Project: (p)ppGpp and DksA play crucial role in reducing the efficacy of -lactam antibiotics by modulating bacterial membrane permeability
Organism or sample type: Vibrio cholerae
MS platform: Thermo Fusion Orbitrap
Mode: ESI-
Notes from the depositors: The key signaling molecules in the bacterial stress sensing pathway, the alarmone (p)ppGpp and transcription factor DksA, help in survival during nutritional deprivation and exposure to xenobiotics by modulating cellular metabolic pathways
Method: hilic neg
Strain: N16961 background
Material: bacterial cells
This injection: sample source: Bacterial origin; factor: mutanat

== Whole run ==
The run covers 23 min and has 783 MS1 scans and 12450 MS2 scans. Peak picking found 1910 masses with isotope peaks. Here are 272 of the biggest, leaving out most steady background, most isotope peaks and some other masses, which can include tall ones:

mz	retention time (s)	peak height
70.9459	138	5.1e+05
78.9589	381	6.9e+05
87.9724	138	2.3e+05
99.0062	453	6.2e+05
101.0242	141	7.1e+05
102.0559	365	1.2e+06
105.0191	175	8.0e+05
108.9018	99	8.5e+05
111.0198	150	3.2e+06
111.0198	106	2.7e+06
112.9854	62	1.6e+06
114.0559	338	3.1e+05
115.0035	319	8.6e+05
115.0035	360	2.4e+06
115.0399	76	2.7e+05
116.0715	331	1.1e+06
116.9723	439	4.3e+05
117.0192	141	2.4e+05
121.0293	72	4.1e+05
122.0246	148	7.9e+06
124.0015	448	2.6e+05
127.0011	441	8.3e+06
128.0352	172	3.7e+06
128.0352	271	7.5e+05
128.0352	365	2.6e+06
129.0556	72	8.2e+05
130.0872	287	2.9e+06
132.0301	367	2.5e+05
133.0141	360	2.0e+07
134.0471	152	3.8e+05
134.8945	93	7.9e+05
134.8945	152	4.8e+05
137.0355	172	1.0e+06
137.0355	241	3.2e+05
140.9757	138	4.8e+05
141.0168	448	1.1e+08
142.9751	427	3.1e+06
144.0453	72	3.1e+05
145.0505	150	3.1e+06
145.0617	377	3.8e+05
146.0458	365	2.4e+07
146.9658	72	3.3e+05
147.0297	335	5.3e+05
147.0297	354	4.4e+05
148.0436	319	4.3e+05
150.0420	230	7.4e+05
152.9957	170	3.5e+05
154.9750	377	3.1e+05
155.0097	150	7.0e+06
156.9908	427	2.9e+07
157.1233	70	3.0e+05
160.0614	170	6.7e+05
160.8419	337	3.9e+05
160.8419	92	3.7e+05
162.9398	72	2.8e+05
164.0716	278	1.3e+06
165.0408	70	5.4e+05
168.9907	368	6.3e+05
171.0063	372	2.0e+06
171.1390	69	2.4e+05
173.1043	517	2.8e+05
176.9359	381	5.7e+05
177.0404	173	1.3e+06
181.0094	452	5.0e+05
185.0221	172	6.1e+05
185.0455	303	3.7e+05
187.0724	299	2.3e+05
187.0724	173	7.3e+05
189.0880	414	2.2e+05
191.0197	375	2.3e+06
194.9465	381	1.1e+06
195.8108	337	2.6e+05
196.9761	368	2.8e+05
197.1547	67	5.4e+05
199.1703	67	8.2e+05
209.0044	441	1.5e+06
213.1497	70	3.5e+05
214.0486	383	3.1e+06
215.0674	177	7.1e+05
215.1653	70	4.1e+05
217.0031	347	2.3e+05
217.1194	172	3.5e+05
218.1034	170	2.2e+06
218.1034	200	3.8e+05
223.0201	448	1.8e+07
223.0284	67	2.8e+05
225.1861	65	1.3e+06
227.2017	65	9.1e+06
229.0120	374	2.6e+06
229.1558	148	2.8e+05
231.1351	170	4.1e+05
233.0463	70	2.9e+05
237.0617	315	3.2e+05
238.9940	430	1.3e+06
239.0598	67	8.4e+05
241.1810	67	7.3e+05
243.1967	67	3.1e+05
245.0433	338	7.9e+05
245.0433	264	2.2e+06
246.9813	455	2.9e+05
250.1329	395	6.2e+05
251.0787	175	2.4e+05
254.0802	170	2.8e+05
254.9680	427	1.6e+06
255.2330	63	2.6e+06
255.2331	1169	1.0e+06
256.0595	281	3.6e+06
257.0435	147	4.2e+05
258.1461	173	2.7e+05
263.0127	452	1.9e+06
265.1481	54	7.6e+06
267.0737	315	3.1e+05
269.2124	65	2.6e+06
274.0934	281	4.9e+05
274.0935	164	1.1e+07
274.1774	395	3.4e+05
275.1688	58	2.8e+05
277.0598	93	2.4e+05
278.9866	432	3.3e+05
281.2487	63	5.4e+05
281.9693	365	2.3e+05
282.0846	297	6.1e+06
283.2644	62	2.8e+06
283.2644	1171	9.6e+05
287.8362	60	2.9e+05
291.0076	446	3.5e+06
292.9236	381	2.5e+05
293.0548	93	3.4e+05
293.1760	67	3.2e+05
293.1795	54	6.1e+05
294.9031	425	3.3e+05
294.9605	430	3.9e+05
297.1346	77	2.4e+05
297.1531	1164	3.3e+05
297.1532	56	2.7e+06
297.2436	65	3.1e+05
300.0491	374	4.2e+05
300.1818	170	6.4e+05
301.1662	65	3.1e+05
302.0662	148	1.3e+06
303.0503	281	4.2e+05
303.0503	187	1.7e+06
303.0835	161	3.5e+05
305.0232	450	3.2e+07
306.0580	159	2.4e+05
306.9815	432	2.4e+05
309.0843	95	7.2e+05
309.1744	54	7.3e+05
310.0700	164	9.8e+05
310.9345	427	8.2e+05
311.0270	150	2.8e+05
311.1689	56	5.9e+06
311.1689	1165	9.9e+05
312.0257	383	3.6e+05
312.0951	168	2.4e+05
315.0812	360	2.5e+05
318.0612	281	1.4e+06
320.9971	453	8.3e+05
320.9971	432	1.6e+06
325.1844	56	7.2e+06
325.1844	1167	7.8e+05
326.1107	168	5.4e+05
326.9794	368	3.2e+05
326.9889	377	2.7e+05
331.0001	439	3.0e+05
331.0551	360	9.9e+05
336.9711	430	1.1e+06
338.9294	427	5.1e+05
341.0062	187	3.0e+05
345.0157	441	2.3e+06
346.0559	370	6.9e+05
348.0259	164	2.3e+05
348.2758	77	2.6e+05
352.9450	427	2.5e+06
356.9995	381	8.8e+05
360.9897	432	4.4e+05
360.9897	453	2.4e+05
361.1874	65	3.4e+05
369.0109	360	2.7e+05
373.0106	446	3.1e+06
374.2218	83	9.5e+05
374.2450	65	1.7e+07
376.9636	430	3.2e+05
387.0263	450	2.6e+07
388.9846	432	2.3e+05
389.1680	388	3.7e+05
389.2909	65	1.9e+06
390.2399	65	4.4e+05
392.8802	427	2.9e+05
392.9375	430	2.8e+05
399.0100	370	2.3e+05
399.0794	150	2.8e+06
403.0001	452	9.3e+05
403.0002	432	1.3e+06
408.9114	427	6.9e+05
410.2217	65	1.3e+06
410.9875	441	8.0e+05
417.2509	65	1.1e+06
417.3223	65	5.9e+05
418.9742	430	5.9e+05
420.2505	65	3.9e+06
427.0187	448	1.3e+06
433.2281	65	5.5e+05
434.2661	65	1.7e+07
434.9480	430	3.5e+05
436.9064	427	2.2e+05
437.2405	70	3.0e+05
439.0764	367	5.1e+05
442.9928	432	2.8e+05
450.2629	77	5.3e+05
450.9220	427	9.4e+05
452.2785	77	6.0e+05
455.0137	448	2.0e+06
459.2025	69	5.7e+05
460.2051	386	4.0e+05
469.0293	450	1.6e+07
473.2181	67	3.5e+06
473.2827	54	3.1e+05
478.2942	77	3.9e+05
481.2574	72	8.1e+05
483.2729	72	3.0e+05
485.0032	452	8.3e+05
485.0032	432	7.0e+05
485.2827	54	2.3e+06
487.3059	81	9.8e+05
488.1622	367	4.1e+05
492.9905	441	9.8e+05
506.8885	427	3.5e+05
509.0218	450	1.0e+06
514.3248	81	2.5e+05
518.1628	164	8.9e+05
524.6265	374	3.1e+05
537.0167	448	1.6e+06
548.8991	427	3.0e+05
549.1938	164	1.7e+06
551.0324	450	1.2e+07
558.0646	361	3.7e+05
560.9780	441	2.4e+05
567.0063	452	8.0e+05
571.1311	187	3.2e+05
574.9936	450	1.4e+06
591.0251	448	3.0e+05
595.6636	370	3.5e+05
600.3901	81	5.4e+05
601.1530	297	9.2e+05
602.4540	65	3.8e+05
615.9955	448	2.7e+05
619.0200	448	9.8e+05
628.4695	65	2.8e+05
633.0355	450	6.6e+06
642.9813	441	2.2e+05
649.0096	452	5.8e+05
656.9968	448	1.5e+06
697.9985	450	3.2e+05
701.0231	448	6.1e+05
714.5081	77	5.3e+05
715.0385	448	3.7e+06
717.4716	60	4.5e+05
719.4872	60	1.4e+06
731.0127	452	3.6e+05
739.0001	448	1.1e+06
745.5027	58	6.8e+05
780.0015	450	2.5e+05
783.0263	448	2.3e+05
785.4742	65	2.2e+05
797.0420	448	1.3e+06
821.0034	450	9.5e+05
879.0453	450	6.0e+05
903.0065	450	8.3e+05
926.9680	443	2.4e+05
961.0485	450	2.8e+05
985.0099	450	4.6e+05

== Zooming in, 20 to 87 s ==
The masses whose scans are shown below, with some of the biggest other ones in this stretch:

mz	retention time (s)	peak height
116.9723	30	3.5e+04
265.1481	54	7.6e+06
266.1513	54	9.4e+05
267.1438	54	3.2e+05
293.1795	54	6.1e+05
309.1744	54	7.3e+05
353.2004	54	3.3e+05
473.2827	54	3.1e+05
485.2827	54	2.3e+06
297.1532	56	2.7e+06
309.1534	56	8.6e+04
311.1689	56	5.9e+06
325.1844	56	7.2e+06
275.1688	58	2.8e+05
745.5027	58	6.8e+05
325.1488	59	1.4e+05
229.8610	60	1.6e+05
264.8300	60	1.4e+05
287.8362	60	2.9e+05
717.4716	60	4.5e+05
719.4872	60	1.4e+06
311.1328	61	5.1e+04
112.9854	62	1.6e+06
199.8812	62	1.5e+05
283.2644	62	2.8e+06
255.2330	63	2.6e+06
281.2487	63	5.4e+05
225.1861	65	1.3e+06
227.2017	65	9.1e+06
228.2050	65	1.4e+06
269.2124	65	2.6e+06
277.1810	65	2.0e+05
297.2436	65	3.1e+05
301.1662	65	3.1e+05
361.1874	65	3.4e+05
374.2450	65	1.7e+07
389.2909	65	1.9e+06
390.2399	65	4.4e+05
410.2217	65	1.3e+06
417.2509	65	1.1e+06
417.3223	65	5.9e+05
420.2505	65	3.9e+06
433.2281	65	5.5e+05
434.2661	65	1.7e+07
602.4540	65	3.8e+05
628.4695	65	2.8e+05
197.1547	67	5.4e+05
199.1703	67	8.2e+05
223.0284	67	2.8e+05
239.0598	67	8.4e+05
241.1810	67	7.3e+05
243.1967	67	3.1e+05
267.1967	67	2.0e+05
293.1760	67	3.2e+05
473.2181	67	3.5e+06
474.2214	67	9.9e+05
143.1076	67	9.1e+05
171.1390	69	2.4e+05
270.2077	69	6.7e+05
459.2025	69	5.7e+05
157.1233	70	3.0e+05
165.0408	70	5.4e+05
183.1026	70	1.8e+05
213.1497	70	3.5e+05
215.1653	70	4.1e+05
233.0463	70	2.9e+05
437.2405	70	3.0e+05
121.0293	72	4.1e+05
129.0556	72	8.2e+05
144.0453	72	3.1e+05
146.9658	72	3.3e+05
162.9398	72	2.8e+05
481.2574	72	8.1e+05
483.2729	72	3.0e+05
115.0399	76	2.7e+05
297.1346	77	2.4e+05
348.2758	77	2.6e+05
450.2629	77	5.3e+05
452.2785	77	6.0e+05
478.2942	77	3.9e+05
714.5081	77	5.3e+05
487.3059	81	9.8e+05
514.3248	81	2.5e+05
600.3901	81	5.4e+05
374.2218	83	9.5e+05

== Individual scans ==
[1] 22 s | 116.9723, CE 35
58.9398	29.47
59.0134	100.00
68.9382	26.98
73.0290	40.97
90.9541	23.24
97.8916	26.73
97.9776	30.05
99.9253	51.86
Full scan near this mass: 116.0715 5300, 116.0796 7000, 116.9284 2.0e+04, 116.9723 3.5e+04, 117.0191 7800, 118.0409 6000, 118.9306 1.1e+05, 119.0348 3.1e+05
No formula scored well. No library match.

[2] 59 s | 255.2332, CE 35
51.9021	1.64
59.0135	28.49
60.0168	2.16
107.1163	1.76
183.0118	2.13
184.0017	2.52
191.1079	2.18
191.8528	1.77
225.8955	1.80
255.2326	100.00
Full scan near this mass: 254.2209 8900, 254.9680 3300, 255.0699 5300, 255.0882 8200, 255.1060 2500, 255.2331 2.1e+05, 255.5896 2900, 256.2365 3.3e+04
Composition C16H31O2-; not identified further. May be an in-source fragment. Confidence 0.99.

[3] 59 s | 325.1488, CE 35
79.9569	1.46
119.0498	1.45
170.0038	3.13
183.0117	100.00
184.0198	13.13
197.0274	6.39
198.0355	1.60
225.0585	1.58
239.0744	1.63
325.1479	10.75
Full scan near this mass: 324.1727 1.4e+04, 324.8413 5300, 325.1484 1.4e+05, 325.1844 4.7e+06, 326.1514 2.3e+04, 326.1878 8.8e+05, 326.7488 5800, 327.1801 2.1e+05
Tentative formulas, best first: C17H25O4S- 0.45. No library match. The spectrum may be mixed.

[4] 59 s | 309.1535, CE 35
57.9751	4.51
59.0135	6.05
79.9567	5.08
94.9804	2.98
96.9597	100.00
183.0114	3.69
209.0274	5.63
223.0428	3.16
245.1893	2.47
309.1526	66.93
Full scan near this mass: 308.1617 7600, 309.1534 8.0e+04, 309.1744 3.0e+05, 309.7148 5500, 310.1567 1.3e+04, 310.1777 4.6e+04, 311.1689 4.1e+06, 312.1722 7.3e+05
Likely copper adduct ion: CuC17H28N-. Confidence 0.61. The spectrum may be mixed.

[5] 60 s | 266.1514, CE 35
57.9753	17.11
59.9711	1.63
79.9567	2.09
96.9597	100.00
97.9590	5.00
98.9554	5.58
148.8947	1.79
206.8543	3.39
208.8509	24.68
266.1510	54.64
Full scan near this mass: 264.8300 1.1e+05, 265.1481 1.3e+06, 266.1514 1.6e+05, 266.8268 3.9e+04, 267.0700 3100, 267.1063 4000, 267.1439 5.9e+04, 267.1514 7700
[M-H]- of C12H26O4S; probably Dodecyl sulfate, CCCCCCCCCCCCOS(=O)(=O)O or a near isomer. Confidence 0.74. Likely class: Organic sulfuric acids and derivatives. What was isolated is the M+1 isotope of that ion.

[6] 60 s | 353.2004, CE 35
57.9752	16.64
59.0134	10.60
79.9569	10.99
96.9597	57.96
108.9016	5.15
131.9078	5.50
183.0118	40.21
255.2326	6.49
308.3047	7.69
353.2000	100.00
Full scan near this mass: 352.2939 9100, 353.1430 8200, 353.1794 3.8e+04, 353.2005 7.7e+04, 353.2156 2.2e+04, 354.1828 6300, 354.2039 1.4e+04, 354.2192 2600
Likely formula C14H30O4S ([M+CH3COO]-, ion C16H33O6S-). This ion alone may not settle the call. Confidence 0.93.

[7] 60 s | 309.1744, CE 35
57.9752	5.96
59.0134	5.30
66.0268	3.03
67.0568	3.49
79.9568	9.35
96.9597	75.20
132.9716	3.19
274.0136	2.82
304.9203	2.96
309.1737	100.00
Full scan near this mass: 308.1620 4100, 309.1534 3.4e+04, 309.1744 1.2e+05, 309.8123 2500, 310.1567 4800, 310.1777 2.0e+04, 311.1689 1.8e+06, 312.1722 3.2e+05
Tentative formulas, best first: C14H29O5S- 0.55. The first would be C14H30O5S as [M-H]-. Under C14H29O5S-: fragments: 96.9597 HO4S-, 59.0134 C2H3O2-. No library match.

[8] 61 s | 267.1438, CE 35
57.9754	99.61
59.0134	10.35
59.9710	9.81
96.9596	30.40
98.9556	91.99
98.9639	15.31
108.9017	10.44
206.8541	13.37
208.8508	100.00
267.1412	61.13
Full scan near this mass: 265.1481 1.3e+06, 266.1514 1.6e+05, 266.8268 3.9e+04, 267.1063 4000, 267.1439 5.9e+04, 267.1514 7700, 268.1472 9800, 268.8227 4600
Ion formula probably C12H25O4S-. What was isolated is the M+2 isotope of that ion. The spectrum may be mixed.

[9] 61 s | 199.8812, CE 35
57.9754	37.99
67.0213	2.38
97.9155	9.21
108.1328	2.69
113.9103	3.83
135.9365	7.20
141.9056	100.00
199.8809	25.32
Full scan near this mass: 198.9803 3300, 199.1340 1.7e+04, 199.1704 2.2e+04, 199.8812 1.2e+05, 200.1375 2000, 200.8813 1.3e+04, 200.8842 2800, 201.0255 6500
Likely inorganic or metal-containing ion. Confidence 0.80.

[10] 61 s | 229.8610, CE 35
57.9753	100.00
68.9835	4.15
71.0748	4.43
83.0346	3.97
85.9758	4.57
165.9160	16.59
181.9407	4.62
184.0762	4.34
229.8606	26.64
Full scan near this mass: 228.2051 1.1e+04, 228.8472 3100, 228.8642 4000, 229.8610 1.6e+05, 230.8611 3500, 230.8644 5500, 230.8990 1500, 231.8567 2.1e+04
Likely inorganic or metal-containing ion. Confidence 0.65.

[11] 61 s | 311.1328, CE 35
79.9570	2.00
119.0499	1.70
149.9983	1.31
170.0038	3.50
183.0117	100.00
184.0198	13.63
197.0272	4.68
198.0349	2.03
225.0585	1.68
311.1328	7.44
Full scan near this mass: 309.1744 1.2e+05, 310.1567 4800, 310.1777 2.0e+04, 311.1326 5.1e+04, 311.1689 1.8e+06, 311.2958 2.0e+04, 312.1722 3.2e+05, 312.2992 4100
Tentative formulas, best first: C16H23O4S- 0.66. The first would be C16H24O4S as [M-H]-. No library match. The spectrum may be mixed.

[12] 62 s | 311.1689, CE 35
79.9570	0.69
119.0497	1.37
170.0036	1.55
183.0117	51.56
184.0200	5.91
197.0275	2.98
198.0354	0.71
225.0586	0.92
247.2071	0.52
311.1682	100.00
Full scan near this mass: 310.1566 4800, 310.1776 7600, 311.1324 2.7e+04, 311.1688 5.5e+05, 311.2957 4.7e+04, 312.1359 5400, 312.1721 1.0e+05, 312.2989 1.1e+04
Assigned ions: 197.0275 C9H9O3S-, 183.0117 C8H7O3S-. Likely formula C17H28O3S ([M-H]-, ion C17H27O3S-). Confidence 0.99. Likely class: Benzene and substituted derivatives.
Possible structures for C17H28O3S [M-H]- (probability):
- 4-undecan-3-ylbenzenesulfonic acid, CCCCCCCCC(CC)c1ccc(S(=O)(=O)O)cc1 (0.13)
- 4-undecan-6-ylbenzenesulfonic acid, CCCCCC(CCCCC)c1ccc(S(=O)(=O)O)cc1 (0.11)
- C11-LAS, CCCCCCC(CCCC)c1ccc(S(=O)(=O)O)cc1 (0.07)
- 4-undecan-2-ylbenzenesulfonic acid, CCCCCCCCCC(C)c1ccc(S(=O)(=O)O)cc1 (0.07)
- not listed (0.62)

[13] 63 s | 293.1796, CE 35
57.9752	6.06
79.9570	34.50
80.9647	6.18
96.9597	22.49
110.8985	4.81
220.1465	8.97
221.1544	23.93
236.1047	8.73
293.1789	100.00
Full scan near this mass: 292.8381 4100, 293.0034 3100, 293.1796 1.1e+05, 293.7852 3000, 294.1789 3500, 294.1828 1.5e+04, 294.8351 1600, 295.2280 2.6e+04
Comes out with scan 6, and together they fit one molecule, C14H30O4S, as [M+CH3COO]- there and [M-H]- here. That would make the ion C14H29O4S-.

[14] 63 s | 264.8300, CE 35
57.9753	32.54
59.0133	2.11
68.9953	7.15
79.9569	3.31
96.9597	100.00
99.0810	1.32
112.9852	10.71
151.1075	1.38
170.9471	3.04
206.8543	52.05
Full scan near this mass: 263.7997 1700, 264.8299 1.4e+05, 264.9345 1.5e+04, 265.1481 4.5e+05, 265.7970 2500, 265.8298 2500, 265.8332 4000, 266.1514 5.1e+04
Likely inorganic or metal-containing ion. Confidence 0.80. The spectrum may be mixed.

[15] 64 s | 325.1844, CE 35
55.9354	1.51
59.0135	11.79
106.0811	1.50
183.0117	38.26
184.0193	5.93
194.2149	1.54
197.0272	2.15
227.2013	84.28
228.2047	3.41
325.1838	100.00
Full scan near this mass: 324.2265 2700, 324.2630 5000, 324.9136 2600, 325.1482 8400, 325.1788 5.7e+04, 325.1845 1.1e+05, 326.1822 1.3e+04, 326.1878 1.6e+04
Likely formula C18H30O3S ([M-H]-, ion C18H29O3S-). Confidence 0.97. Likely class: Benzene and substituted derivatives.
Possible structures for C18H30O3S [M-H]- (probability):
- 4-dodecan-3-ylbenzenesulfonic acid, CCCCCCCCCC(CC)c1ccc(S(=O)(=O)O)cc1 (0.11)
- 4-dodecan-2-ylbenzenesulfonic acid, CCCCCCCCCCC(C)c1ccc(S(=O)(=O)O)cc1 (0.05)
- 4-dodecan-6-ylbenzenesulfonic acid, CCCCCCC(CCCCC)c1ccc(S(=O)(=O)O)cc1 (0.04)
- Dodecylbenzenesulfonic acid, CCCCCCCCCCCCc1ccc(S(=O)(=O)O)cc1 (0.04)
- not listed (0.76)

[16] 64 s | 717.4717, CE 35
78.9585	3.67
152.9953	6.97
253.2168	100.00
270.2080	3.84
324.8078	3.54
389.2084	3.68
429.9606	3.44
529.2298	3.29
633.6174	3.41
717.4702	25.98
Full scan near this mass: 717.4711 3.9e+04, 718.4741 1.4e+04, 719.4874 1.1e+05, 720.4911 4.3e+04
Level 3: PG 16:1_16:1 | C38H71O10P | [M-H]-.

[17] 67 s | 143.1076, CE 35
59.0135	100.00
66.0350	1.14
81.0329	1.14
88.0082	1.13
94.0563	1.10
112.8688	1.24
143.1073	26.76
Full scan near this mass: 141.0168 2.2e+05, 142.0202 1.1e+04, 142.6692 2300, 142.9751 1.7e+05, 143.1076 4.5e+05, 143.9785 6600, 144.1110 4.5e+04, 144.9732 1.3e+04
Likely formula C8H16O2 ([M-H]-, ion C8H15O2-). Confidence 0.95.
Possible structures for C8H16O2 [M-H]- (probability):
- Hexyl acetate, CCCCCCOC(C)=O (0.25)
- not listed (0.75)

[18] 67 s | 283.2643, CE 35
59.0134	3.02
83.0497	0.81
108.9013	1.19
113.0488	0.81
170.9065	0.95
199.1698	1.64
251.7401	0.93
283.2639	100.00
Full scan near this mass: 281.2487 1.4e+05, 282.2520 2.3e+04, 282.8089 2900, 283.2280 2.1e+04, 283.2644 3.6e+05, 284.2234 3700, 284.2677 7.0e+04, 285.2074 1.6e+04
Fragment formulas: 199.1698 C12H23O2-, 83.0497 C5H7O-, 59.0134 C2H3O2-. Composition C18H35O2-; not identified further. Confidence 0.95.

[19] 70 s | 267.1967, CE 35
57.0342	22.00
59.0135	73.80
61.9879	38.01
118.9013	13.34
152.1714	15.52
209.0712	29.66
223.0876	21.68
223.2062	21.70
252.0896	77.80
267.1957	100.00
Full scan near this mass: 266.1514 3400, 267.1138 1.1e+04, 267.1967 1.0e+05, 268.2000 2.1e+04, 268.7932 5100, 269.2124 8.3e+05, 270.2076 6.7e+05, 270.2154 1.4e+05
Losses from the precursor: CO2 to 223.2062. No formula scored well. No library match.

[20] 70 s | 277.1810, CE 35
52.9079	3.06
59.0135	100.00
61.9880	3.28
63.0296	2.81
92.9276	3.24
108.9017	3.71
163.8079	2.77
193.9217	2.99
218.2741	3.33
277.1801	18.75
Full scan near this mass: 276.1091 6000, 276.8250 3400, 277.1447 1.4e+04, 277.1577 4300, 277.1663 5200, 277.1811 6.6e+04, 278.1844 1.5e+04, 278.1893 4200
Ion formula probably C17H25O3-. Confidence 0.88.

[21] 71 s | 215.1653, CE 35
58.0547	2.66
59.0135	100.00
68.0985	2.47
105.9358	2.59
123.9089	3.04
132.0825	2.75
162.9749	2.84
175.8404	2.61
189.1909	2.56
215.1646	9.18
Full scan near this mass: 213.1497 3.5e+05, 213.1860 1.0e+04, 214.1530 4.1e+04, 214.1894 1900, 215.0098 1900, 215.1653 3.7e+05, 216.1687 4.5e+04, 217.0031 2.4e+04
Tentatively 3-hydroxylauric acid, CCCCCCCCCC(O)CC(=O)O or a related isomer (C12H24O3, [M-H]-). Confidence 0.56.

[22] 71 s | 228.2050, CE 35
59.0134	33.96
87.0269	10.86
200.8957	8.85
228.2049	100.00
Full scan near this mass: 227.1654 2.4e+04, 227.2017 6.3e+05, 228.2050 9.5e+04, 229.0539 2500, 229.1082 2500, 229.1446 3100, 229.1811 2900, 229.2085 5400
Likely formula C14H28O2 ([M-H]-, ion C14H27O2-). What was isolated is the M+1 isotope of that ion. Confidence 0.70.

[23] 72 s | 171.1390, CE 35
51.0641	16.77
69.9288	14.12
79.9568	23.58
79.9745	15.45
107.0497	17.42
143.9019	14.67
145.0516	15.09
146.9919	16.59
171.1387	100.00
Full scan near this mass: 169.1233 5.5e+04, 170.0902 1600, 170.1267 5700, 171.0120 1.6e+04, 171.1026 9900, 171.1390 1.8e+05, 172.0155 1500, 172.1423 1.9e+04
Ion formula probably C10H19O2-. Some main peaks are unassigned, so the spectrum may be mixed.

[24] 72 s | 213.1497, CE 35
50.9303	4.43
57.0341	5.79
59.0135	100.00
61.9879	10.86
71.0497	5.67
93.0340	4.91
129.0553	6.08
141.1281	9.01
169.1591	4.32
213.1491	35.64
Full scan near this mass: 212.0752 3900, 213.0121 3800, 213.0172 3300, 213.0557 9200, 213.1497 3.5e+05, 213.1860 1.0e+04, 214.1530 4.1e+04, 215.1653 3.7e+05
Peaks explained: 141.1281 C9H17O-, 129.0553 C6H9O3-, 93.0340 C6H5O-, 71.0497 C4H7O-, 59.0135 C2H3O2-, 57.0341 C3H5O-. Composition C12H21O3-; not identified further. Confidence 0.91.

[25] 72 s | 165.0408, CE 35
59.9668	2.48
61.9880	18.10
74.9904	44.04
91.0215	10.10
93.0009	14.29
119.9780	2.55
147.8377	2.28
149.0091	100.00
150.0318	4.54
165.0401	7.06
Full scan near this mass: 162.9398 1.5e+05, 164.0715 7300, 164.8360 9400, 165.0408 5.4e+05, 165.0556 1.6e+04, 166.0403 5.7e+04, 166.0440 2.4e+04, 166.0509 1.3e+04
Ion formula probably C5H9O6-. This scan alone may not settle the call. Confidence 0.68.

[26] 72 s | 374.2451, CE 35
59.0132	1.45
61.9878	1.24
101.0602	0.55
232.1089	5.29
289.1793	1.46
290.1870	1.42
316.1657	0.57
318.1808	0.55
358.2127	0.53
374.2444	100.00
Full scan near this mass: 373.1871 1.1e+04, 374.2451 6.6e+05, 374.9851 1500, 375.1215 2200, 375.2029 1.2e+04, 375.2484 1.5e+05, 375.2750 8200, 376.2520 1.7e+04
Composition C21H32N3O3-; not identified further. Confidence 0.90. Likely class: Benzene and substituted derivatives.

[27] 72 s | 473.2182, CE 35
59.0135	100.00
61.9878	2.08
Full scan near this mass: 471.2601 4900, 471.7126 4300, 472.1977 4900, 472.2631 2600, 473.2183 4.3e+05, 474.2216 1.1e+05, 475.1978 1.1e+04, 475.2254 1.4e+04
Ion formula probably C26H33O8-. This scan alone may not settle the call. Confidence 0.88.

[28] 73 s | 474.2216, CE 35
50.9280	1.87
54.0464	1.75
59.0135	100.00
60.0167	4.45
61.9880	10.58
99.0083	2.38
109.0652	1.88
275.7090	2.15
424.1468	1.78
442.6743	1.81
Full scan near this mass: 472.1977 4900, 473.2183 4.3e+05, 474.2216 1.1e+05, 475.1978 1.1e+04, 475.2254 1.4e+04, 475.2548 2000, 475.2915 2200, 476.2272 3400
Ion formula probably C26H33O8-. What was isolated is the M+1 isotope of that ion. Confidence 0.88.

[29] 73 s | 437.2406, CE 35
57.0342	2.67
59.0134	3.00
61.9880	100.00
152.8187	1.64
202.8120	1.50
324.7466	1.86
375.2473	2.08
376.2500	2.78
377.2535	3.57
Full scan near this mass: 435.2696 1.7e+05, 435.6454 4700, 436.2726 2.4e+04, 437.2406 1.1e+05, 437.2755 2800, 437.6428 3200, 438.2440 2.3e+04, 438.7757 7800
Tentative formulas, best first: C21H33N4O6- 0.63. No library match.

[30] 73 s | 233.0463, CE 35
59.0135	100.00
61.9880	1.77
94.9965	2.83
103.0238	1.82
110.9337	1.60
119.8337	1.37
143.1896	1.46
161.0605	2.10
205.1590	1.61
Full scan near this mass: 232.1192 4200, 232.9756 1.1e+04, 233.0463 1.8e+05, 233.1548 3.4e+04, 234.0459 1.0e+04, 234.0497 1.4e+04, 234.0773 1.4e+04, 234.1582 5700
Tentative formulas, best first: C12H9O5- 0.25. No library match.

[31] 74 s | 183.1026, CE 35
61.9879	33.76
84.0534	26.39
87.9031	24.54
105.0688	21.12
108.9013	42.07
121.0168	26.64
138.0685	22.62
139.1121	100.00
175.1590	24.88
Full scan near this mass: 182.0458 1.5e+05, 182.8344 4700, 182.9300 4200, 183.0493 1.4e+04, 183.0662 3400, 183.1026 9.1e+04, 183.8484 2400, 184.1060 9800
Losses from the precursor: CO2 to 139.1121. Ion formula probably C10H15O3-. Some main peaks are unassigned, so the spectrum may be mixed.

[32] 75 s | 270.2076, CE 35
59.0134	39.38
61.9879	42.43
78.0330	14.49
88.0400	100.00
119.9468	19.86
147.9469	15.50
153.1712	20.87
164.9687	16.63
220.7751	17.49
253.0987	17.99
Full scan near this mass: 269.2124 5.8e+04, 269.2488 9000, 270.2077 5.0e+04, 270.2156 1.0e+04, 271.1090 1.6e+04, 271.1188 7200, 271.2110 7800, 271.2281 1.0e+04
Composition C15H28NO3-; not identified further. Confidence 0.94.

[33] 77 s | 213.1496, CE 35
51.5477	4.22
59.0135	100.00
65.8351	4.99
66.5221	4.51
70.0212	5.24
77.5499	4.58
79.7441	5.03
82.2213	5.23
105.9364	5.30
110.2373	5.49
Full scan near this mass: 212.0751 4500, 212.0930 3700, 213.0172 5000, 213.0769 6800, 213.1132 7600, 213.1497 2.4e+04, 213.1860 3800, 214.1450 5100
Likely formula C12H22O3 ([M-H]-, ion C12H21O3-). Confidence 0.75. The spectrum may be mixed.

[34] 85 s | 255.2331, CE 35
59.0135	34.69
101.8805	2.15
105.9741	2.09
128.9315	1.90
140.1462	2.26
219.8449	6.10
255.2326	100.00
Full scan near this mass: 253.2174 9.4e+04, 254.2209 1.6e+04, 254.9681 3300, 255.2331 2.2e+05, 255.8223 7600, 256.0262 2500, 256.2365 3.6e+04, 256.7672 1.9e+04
Composition C16H31O2-; not identified further. Confidence 0.93.
Possible structures for C16H32O2 [M-H]- (probability):
- tetradecan-2-yl acetate, CCCCCCCCCCCCC(C)OC(C)=O (0.10)
- Tetradecyl acetate, CCCCCCCCCCCCCCOC(C)=O (0.06)
- tetradecan-6-yl acetate, CCCCCCCCC(CCCCC)OC(C)=O (0.05)
- tetradecan-7-yl acetate, CCCCCCCC(CCCCCC)OC(C)=O (0.05)
- not listed (0.74)

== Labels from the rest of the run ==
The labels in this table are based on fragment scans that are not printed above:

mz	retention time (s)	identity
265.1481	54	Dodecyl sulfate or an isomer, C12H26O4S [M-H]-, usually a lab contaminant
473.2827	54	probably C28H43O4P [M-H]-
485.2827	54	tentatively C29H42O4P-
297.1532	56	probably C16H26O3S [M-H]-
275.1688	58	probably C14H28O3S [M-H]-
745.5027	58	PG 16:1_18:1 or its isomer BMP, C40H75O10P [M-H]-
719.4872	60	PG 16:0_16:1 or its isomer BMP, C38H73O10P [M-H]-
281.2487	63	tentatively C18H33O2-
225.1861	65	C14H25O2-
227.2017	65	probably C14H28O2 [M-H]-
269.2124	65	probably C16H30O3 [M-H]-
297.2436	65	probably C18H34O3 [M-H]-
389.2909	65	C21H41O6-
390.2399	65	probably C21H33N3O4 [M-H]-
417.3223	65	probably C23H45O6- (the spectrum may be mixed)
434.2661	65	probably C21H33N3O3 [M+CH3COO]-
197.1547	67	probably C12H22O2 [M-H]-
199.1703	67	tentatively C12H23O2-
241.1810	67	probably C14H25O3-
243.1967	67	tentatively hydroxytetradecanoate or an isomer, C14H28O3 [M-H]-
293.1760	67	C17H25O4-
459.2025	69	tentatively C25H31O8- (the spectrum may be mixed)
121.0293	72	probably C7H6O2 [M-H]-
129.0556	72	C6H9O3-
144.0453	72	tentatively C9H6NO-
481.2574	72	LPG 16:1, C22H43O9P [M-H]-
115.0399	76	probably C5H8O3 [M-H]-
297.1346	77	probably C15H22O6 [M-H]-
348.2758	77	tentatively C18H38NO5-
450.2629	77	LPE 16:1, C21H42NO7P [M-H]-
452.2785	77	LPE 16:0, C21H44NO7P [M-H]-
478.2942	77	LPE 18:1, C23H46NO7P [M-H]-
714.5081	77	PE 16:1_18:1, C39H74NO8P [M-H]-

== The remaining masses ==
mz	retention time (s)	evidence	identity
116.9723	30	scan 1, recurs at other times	unassigned (perhaps background, or a peak's tail)
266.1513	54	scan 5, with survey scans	probably an isotope peak of 265.1481
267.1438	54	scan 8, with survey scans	probably an isotope peak of 265.1481
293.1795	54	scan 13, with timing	probably [M-H]- of the molecule that gives 353.2004 (C14H30O4S)
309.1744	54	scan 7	unassigned
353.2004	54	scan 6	probably C14H30O4S [M+CH3COO]-
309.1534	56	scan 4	probably a copper adduct ion
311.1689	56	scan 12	probably C17H28O3S [M-H]-
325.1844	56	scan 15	probably C18H30O3S [M-H]-
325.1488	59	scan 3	unassigned
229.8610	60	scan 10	probably an inorganic or metal-containing ion
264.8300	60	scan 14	probably an inorganic or metal-containing ion
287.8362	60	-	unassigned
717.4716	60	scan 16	PG 16:1_16:1 or its isomer BMP, C38H71O10P [M-H]-
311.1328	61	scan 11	unassigned
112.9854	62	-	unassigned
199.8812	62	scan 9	probably an inorganic or metal-containing ion
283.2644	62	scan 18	C18H35O2-
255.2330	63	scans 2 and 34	C16H31O2-
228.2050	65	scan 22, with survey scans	probably an isotope peak of 227.2017
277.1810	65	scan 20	tentatively C17H25O3-
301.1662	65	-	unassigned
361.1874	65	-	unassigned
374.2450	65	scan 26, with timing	probably [M-H]- of the molecule that gives 434.2661 (C21H33N3O3)
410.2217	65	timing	probably [M+Cl]- of the molecule that gives 434.2661 (C21H33N3O3)
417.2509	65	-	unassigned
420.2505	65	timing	probably [M+HCOO]- of the molecule that gives 434.2661 (C21H33N3O3)
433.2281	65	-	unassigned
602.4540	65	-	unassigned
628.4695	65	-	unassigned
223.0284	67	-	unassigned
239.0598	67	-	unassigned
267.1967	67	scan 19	unassigned
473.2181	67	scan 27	tentatively C26H33O8-
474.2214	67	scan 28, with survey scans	probably an isotope peak of 473.2181
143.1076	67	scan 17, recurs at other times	probably C8H16O2 [M-H]- (perhaps background, or a peak's tail)
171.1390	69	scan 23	tentatively C10H19O2- (the spectrum may be mixed)
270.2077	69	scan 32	C15H28NO3-
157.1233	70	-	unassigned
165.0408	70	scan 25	tentatively C5H9O6-
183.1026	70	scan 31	tentatively C10H15O3- (the spectrum may be mixed)
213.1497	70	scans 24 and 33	probably C12H22O3 [M-H]- (the spectrum may be mixed)
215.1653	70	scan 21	tentatively 3-hydroxylauric acid or an isomer, C12H24O3 [M-H]-
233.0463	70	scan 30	unassigned
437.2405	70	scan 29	unassigned
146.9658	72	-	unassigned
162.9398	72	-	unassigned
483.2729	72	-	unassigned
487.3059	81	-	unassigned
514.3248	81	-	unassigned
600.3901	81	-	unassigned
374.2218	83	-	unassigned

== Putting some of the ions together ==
- At 54 s, 2 masses probably come from one molecule, C14H30O4S: 353.2004 [M+CH3COO]- and 293.1795 [M-H]-.
- At 65 s, 4 masses probably come from one molecule, C21H33N3O3: 434.2661 [M+CH3COO]-, 374.2450 [M-H]-, 420.2505 [M+HCOO]- and 410.2217 [M+Cl]-.